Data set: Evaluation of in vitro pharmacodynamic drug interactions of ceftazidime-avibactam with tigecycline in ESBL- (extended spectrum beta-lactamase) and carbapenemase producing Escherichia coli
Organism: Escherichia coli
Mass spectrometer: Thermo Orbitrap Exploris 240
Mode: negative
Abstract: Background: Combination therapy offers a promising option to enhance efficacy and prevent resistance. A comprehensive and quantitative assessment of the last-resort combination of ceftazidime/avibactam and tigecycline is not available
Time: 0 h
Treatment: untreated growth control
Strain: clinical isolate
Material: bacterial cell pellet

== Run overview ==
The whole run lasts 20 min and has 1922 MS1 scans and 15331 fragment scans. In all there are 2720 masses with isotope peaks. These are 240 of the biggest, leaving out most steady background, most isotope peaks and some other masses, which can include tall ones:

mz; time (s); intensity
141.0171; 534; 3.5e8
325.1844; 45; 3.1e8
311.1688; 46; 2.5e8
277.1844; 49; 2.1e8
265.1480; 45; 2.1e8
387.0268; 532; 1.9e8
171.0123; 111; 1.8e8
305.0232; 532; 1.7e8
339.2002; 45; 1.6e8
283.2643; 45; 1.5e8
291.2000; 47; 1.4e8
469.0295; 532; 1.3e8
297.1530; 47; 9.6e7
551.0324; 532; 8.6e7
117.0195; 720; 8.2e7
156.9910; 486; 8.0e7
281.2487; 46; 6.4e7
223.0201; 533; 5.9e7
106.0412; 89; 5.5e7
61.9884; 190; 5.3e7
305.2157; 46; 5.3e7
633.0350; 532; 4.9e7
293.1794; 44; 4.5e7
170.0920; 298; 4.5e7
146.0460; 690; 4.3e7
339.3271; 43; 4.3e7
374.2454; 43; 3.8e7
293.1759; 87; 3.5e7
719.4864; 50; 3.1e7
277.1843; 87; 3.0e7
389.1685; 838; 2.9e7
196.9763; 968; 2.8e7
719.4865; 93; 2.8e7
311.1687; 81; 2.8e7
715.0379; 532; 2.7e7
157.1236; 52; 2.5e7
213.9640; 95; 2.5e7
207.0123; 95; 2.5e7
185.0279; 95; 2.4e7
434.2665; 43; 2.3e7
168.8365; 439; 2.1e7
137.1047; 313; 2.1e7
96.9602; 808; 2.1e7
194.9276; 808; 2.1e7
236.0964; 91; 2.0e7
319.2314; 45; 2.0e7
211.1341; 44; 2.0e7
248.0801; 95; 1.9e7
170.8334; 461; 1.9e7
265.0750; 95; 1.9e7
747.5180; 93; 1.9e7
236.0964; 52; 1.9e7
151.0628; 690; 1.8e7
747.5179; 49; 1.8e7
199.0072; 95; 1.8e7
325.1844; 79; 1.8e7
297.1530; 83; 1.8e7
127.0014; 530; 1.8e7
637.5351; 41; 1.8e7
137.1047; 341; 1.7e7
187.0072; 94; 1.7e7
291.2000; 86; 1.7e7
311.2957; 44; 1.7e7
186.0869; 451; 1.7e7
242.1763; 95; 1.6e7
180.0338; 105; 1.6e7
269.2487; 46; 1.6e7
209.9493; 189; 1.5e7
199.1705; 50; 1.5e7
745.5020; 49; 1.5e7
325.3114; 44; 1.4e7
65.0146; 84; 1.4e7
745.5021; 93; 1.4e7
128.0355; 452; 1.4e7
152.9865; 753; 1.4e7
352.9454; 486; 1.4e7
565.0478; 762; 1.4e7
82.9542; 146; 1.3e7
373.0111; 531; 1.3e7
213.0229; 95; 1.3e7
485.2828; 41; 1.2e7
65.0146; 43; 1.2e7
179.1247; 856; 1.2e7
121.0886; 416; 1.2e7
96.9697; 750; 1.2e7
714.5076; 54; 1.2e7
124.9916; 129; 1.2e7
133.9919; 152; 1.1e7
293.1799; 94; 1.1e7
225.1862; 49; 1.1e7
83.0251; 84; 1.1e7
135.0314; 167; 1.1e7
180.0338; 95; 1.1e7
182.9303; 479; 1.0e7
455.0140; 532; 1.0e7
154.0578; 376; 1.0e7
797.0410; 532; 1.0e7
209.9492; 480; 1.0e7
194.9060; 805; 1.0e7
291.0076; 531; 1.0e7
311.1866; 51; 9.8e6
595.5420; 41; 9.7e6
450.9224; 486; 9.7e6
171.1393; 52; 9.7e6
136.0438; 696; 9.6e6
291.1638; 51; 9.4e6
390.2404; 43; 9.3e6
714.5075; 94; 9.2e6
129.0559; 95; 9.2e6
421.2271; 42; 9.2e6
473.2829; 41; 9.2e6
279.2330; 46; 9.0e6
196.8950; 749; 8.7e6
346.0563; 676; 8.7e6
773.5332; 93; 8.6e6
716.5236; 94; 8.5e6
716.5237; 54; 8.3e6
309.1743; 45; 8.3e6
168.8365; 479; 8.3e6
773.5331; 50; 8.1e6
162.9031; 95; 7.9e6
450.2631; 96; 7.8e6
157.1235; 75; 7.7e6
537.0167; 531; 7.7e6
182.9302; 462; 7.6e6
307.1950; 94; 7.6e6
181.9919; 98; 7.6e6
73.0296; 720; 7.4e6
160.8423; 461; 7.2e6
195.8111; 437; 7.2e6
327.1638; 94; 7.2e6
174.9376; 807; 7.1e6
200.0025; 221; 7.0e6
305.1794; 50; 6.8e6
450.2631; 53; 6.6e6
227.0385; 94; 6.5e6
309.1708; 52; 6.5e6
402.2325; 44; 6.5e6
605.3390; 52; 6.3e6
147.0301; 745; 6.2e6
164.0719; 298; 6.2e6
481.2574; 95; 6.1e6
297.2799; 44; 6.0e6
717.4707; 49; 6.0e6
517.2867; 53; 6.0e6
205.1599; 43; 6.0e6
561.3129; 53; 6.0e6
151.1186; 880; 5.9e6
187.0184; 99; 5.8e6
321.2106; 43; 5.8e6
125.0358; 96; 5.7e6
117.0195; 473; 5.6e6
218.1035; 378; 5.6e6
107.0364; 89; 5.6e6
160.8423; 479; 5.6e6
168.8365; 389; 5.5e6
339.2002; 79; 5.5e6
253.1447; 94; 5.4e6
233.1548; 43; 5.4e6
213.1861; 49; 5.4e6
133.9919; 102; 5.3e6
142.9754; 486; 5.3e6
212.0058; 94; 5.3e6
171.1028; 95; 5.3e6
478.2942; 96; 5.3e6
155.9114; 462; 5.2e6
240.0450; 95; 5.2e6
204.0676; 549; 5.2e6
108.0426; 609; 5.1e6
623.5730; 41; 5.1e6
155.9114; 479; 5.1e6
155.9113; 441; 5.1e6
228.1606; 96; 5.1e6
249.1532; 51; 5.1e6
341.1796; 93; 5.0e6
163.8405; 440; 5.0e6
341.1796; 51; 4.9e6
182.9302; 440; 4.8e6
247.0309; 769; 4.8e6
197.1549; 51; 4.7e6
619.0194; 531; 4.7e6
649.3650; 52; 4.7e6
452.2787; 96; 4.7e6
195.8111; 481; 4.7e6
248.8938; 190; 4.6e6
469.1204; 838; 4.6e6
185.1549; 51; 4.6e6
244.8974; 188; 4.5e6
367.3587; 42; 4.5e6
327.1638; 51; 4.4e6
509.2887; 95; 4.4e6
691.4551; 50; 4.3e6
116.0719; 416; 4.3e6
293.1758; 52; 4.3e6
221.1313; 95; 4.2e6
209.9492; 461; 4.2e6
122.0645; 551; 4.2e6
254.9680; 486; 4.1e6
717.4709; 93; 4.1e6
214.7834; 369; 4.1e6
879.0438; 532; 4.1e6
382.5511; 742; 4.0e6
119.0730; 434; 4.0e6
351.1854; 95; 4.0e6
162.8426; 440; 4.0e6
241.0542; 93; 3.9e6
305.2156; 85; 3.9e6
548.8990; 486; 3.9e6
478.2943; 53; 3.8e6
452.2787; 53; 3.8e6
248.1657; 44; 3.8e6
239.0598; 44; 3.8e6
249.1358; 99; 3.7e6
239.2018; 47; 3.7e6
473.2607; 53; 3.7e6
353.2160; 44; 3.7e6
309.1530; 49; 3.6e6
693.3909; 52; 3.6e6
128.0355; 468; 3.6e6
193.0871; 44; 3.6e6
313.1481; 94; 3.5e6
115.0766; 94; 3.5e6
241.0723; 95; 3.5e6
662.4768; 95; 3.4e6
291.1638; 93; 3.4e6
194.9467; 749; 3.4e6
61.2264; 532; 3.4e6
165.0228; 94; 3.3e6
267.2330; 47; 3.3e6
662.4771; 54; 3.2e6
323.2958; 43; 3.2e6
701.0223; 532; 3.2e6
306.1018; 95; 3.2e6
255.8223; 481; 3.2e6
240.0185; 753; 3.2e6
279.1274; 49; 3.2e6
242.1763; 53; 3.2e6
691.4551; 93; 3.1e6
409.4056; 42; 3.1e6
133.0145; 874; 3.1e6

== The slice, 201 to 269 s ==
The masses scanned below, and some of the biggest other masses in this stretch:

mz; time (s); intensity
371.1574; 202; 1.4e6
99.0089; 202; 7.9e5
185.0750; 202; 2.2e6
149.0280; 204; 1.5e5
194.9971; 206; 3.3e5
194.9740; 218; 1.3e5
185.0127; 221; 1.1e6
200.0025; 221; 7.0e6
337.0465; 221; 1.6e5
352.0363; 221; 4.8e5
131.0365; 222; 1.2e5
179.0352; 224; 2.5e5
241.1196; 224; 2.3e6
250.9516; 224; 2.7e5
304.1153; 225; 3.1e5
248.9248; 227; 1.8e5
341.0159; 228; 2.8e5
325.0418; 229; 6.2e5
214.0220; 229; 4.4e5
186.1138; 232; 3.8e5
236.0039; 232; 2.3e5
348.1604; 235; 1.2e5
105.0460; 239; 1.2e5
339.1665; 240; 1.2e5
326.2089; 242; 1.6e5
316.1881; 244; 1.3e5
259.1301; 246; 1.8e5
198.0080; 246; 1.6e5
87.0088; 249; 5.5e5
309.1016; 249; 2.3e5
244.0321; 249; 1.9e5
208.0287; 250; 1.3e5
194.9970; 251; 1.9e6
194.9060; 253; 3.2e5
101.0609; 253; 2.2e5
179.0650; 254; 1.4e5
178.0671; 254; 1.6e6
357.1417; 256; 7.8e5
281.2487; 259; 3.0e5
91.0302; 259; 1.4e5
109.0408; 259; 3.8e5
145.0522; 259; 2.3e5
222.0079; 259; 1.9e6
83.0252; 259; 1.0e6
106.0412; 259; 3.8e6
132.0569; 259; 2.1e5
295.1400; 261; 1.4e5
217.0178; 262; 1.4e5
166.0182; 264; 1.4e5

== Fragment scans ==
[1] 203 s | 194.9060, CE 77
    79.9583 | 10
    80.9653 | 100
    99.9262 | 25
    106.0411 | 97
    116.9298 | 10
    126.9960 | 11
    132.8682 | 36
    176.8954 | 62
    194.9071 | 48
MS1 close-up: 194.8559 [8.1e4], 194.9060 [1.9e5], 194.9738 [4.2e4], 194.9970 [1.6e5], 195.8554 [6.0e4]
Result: Reads as inorganic or metal-containing ion. (p = 0.80) The spectrum may be mixed.

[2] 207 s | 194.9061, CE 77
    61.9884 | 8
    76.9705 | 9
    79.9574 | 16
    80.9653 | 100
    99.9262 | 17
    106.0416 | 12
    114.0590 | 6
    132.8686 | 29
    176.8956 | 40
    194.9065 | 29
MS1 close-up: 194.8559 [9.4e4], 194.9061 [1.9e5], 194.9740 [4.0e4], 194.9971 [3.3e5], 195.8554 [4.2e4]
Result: Reads as inorganic or metal-containing ion. (p = 0.80) The spectrum may be mixed.

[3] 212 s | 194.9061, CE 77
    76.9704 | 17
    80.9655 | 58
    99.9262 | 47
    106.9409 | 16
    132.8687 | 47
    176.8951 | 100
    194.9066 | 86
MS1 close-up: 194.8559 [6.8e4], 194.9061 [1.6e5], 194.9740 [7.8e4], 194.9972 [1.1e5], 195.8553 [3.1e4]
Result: Reads as inorganic or metal-containing ion. (p = 0.80) The spectrum may be mixed.

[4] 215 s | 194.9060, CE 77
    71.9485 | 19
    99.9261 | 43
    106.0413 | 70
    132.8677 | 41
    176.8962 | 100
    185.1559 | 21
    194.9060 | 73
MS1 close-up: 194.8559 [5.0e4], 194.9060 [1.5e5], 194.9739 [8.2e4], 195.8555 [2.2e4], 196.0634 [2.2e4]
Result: Reads as inorganic or metal-containing ion. (p = 0.80) The spectrum may be mixed.

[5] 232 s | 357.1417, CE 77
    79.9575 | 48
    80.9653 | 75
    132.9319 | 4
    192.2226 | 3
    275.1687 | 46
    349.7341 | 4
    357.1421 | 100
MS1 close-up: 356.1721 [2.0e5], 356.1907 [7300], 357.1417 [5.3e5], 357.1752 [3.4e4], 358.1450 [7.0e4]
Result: Assigned ions: 275.1687 C14H27O3S-, 80.9653 HO3S-. The ion is C14H29O6S2-. (p = 0.99)

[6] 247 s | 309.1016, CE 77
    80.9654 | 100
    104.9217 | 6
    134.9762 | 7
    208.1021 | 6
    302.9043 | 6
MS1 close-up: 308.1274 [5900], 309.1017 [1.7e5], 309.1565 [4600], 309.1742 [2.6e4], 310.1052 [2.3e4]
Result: Assigned ions: 134.9762 C3H3O4S-, 80.9654 HO3S-. C12H21O7S-; most likely C12H22O7S as [M-H]-. No structure assigned. (p = 0.89).
Chance of each structure for C12H22O7S [M-H]-:
  1,4-bis(2-methylpropoxy)-1,4-dioxobutane-2-sulfonic acid, CC(C)COC(=O)CC(C(=O)OCC(C)C)S(=O)(=O)O, p=0.37
  4-(2-ethylhexoxy)-4-oxo-2-sulfobutanoic acid, CCCCC(CC)COC(=O)CC(C(=O)O)S(=O)(=O)O, p=0.10
  dibutyl sulfosuccinate, CCCCOC(=O)CC(C(=O)OCCCC)S(=O)(=O)O, p=0.09
  4-(2-ethylhexoxy)-4-oxo-3-sulfobutanoic acid, CCCCC(CC)COC(=O)C(CC(=O)O)S(=O)(=O)O, p=0.03
  not listed, p=0.41

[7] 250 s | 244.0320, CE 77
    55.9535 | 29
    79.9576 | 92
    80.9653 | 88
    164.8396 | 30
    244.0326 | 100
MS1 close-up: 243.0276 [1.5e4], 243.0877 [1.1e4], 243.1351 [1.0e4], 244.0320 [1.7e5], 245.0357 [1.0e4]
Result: C6H14NO5S2-; most likely C6H15NO5S2 as [M-H]-. No structure assigned. (p = 0.80).
Chance of each structure for C6H15NO5S2 [M-H]-:
  4-(ethylsulfonylamino)butane-2-sulfonic acid, CCS(=O)(=O)NCCC(C)S(=O)(=O)O, p=0.08
  4-(methanesulfonamido)pentane-1-sulfonic acid, CC(CCCS(=O)(=O)O)NS(C)(=O)=O, p=0.05
  2-(diethylsulfamoyl)ethanesulfonic acid, CCN(CC)S(=O)(=O)CCS(=O)(=O)O, p=0.04
  3-(methanesulfonamido)pentane-1-sulfonic acid, CCC(CCS(=O)(=O)O)NS(C)(=O)=O, p=0.04
  not listed, p=0.79

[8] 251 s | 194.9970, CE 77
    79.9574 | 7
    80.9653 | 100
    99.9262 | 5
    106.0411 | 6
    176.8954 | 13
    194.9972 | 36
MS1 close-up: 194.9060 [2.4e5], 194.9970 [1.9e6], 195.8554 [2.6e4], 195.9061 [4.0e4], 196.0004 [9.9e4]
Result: Ion C5H7O6S-; neutral C5H8O6S, RDBE 2; structure open.

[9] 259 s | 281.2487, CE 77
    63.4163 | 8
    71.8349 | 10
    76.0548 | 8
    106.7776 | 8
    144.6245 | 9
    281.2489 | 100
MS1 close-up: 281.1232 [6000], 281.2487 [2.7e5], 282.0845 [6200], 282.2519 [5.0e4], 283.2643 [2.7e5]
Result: The ion is C18H33O2-. A better scan would help confirm this.

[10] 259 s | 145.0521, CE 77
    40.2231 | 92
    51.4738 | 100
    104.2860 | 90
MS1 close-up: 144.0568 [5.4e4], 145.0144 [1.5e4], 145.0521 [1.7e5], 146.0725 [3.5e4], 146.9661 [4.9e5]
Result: The ion is C7H5N4-. A better scan would help confirm this. Some main peaks are unassigned, so the spectrum may be mixed.

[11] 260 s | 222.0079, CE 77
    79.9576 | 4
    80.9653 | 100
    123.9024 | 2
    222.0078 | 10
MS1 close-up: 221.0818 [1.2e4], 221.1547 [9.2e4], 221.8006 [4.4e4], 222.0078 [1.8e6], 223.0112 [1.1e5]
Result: C6H8NO6S-; most likely C6H9NO6S as [M-H]-. No structure assigned. (p = 0.86)

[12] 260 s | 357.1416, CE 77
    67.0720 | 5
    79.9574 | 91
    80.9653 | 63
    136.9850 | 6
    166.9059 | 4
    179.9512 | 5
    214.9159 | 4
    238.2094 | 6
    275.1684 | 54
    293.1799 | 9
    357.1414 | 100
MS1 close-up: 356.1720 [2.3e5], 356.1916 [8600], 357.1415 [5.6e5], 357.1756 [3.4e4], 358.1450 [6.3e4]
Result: Fragment formulas: 275.1684 C14H27O3S-, 80.9653 HO3S-. The ion is C14H29O6S2-. (p = 0.99)

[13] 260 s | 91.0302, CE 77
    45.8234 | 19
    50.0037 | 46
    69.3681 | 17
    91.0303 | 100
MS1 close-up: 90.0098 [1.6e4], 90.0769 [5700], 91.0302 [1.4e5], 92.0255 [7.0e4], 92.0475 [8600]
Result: C5H3N2-; most likely C5H4N2 as [M-H]-. No structure assigned. A better scan would help confirm this. (p = 0.81).
Chance of each structure for C5H4N2 [M-H]-:
  Pyrrole-2-carbonitrile, N#Cc1ccc[nH]1, p=0.33
  1H-pyrrole-3-carbonitrile, N#Cc1cc[nH]c1, p=0.05
  not listed, p=0.62

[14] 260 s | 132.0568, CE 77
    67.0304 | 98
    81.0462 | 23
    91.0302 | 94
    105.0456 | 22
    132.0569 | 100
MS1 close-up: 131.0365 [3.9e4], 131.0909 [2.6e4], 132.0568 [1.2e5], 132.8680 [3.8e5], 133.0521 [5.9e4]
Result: Fragments: 105.0456 C6H5N2-, 91.0302 C5H3N2-, 67.0304 C3H3N2-. C7H6N3-; most likely C7H7N3 as [M-H]-. No structure assigned. (p = 0.98).
Chance of each structure for C7H7N3 [M-H]-:
  imidazo[1,2-a]pyridin-5-amine, Nc1cccc2nccn12, p=0.09
  1-(1H-pyrrol-2-yl)imidazole, c1c[nH]c(-n2ccnc2)c1, p=0.08
  1-(1H-pyrrol-3-yl)imidazole, c1cn(-c2cc[nH]c2)cn1, p=0.03
  not listed, p=0.80

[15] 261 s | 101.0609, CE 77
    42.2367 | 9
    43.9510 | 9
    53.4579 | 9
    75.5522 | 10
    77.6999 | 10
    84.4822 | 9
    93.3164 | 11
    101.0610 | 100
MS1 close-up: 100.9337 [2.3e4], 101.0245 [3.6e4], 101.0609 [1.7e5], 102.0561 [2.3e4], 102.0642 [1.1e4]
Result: Ion formula probably C5H9O2-. A better scan would help confirm this.

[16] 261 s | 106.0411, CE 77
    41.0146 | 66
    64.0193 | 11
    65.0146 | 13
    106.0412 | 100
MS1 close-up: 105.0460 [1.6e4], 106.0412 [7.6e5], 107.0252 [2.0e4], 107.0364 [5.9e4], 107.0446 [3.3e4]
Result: Fragment formulas: 65.0146 C3HN2-, 64.0193 C4H2N-. C5H4N3-; most likely C5H5N3 as [M-H]-. No structure assigned. (p = 0.90).
Chance of each structure for C5H5N3 [M-H]-:
  5-ethynyl-1H-imidazol-2-amine, C#Cc1cnc(N)[nH]1, p=0.11
  CC(CC#N)=NC#N (in silico), p=0.04
  not listed, p=0.85

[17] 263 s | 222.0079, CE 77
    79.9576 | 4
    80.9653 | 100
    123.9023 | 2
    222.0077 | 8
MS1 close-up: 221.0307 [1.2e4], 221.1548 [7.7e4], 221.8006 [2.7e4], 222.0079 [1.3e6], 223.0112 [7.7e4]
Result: C6H8NO6S-; most likely C6H9NO6S as [M-H]-. No structure assigned. (p = 0.86)

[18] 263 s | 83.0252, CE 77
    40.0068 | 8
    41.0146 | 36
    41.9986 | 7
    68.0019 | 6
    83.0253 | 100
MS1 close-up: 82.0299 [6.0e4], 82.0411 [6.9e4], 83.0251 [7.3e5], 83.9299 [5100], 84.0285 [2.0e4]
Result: C3H3N2O-; most likely C3H4N2O as [M-H]-. No structure assigned. (p = 0.98).
Chance of each structure for C3H4N2O [M-H]-:
  N-cyanoacetamide, CC(=O)NC#N, p=0.43
  not listed, p=0.57

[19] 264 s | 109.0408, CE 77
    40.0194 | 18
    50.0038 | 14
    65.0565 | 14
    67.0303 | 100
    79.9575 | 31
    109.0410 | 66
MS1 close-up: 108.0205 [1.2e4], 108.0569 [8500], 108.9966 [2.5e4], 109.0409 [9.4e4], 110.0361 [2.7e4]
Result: Fragment formulas: 67.0303 C3H3N2-, 50.0038 C3N-, 40.0194 C2H2N-. C5H5N2O-; most likely C5H6N2O as [M-H]-. No structure assigned. (p = 0.98).
Chance of each structure for C5H6N2O [M-H]-:
  1-Acetylimidazole, CC(=O)n1ccnc1, p=0.30
  not listed, p=0.70

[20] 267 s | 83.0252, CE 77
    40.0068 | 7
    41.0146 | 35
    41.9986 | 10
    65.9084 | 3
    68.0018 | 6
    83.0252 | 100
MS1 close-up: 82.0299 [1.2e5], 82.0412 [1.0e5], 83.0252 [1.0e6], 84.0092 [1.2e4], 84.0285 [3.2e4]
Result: The ion is C3H3N2O-. (p = 1.00)

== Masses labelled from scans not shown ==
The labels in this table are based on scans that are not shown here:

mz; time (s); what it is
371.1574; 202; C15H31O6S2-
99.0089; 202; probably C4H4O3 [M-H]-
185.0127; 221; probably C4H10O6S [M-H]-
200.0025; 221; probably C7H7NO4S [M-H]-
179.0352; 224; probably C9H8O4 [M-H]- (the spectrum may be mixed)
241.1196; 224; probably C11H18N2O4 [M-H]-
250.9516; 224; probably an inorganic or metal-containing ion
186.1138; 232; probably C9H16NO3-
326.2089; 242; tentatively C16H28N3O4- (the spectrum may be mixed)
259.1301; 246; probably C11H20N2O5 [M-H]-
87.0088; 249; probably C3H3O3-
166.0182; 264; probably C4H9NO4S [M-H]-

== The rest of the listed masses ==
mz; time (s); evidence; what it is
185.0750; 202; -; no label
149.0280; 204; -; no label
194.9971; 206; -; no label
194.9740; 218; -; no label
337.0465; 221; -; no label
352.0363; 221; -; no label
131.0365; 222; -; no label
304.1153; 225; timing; probably [M+NO3]- of the molecule that gives 241.1196 (C11H18N2O4)
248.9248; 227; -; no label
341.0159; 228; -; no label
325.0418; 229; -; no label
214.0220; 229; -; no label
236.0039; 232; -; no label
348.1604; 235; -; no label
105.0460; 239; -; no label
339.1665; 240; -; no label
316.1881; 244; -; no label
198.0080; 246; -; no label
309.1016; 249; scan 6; probably C12H22O7S [M-H]-
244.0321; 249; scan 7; probably C6H15NO5S2 [M-H]-
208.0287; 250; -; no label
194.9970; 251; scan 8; C5H7O6S-
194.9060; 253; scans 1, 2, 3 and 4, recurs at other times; probably an inorganic or metal-containing ion (perhaps background, or a peak's tail)
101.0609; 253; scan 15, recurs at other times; tentatively C5H9O2- (perhaps background, or a peak's tail)
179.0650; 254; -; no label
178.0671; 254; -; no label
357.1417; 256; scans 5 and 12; C14H29O6S2-
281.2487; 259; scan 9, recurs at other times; probably C18H33O2- (perhaps background, or a peak's tail)
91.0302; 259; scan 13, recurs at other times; probably C5H4N2 [M-H]- (perhaps background, or a peak's tail)
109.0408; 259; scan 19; probably C5H6N2O [M-H]-
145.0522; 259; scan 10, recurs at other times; probably C7H5N4- (the spectrum may be mixed) (perhaps background, or a peak's tail)
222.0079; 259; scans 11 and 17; probably C6H9NO6S [M-H]-
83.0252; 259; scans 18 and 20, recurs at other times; probably C3H4N2O [M-H]- (perhaps background, or a peak's tail)
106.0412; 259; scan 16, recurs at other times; probably C5H5N3 [M-H]- (perhaps background, or a peak's tail)
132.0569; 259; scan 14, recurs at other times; probably C7H7N3 [M-H]- (perhaps background, or a peak's tail)
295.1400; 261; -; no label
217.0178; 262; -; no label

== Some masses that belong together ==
- At 224 s, 2 masses probably come from one molecule, C11H18N2O4: 241.1196 [M-H]- and 304.1153 [M+NO3]-.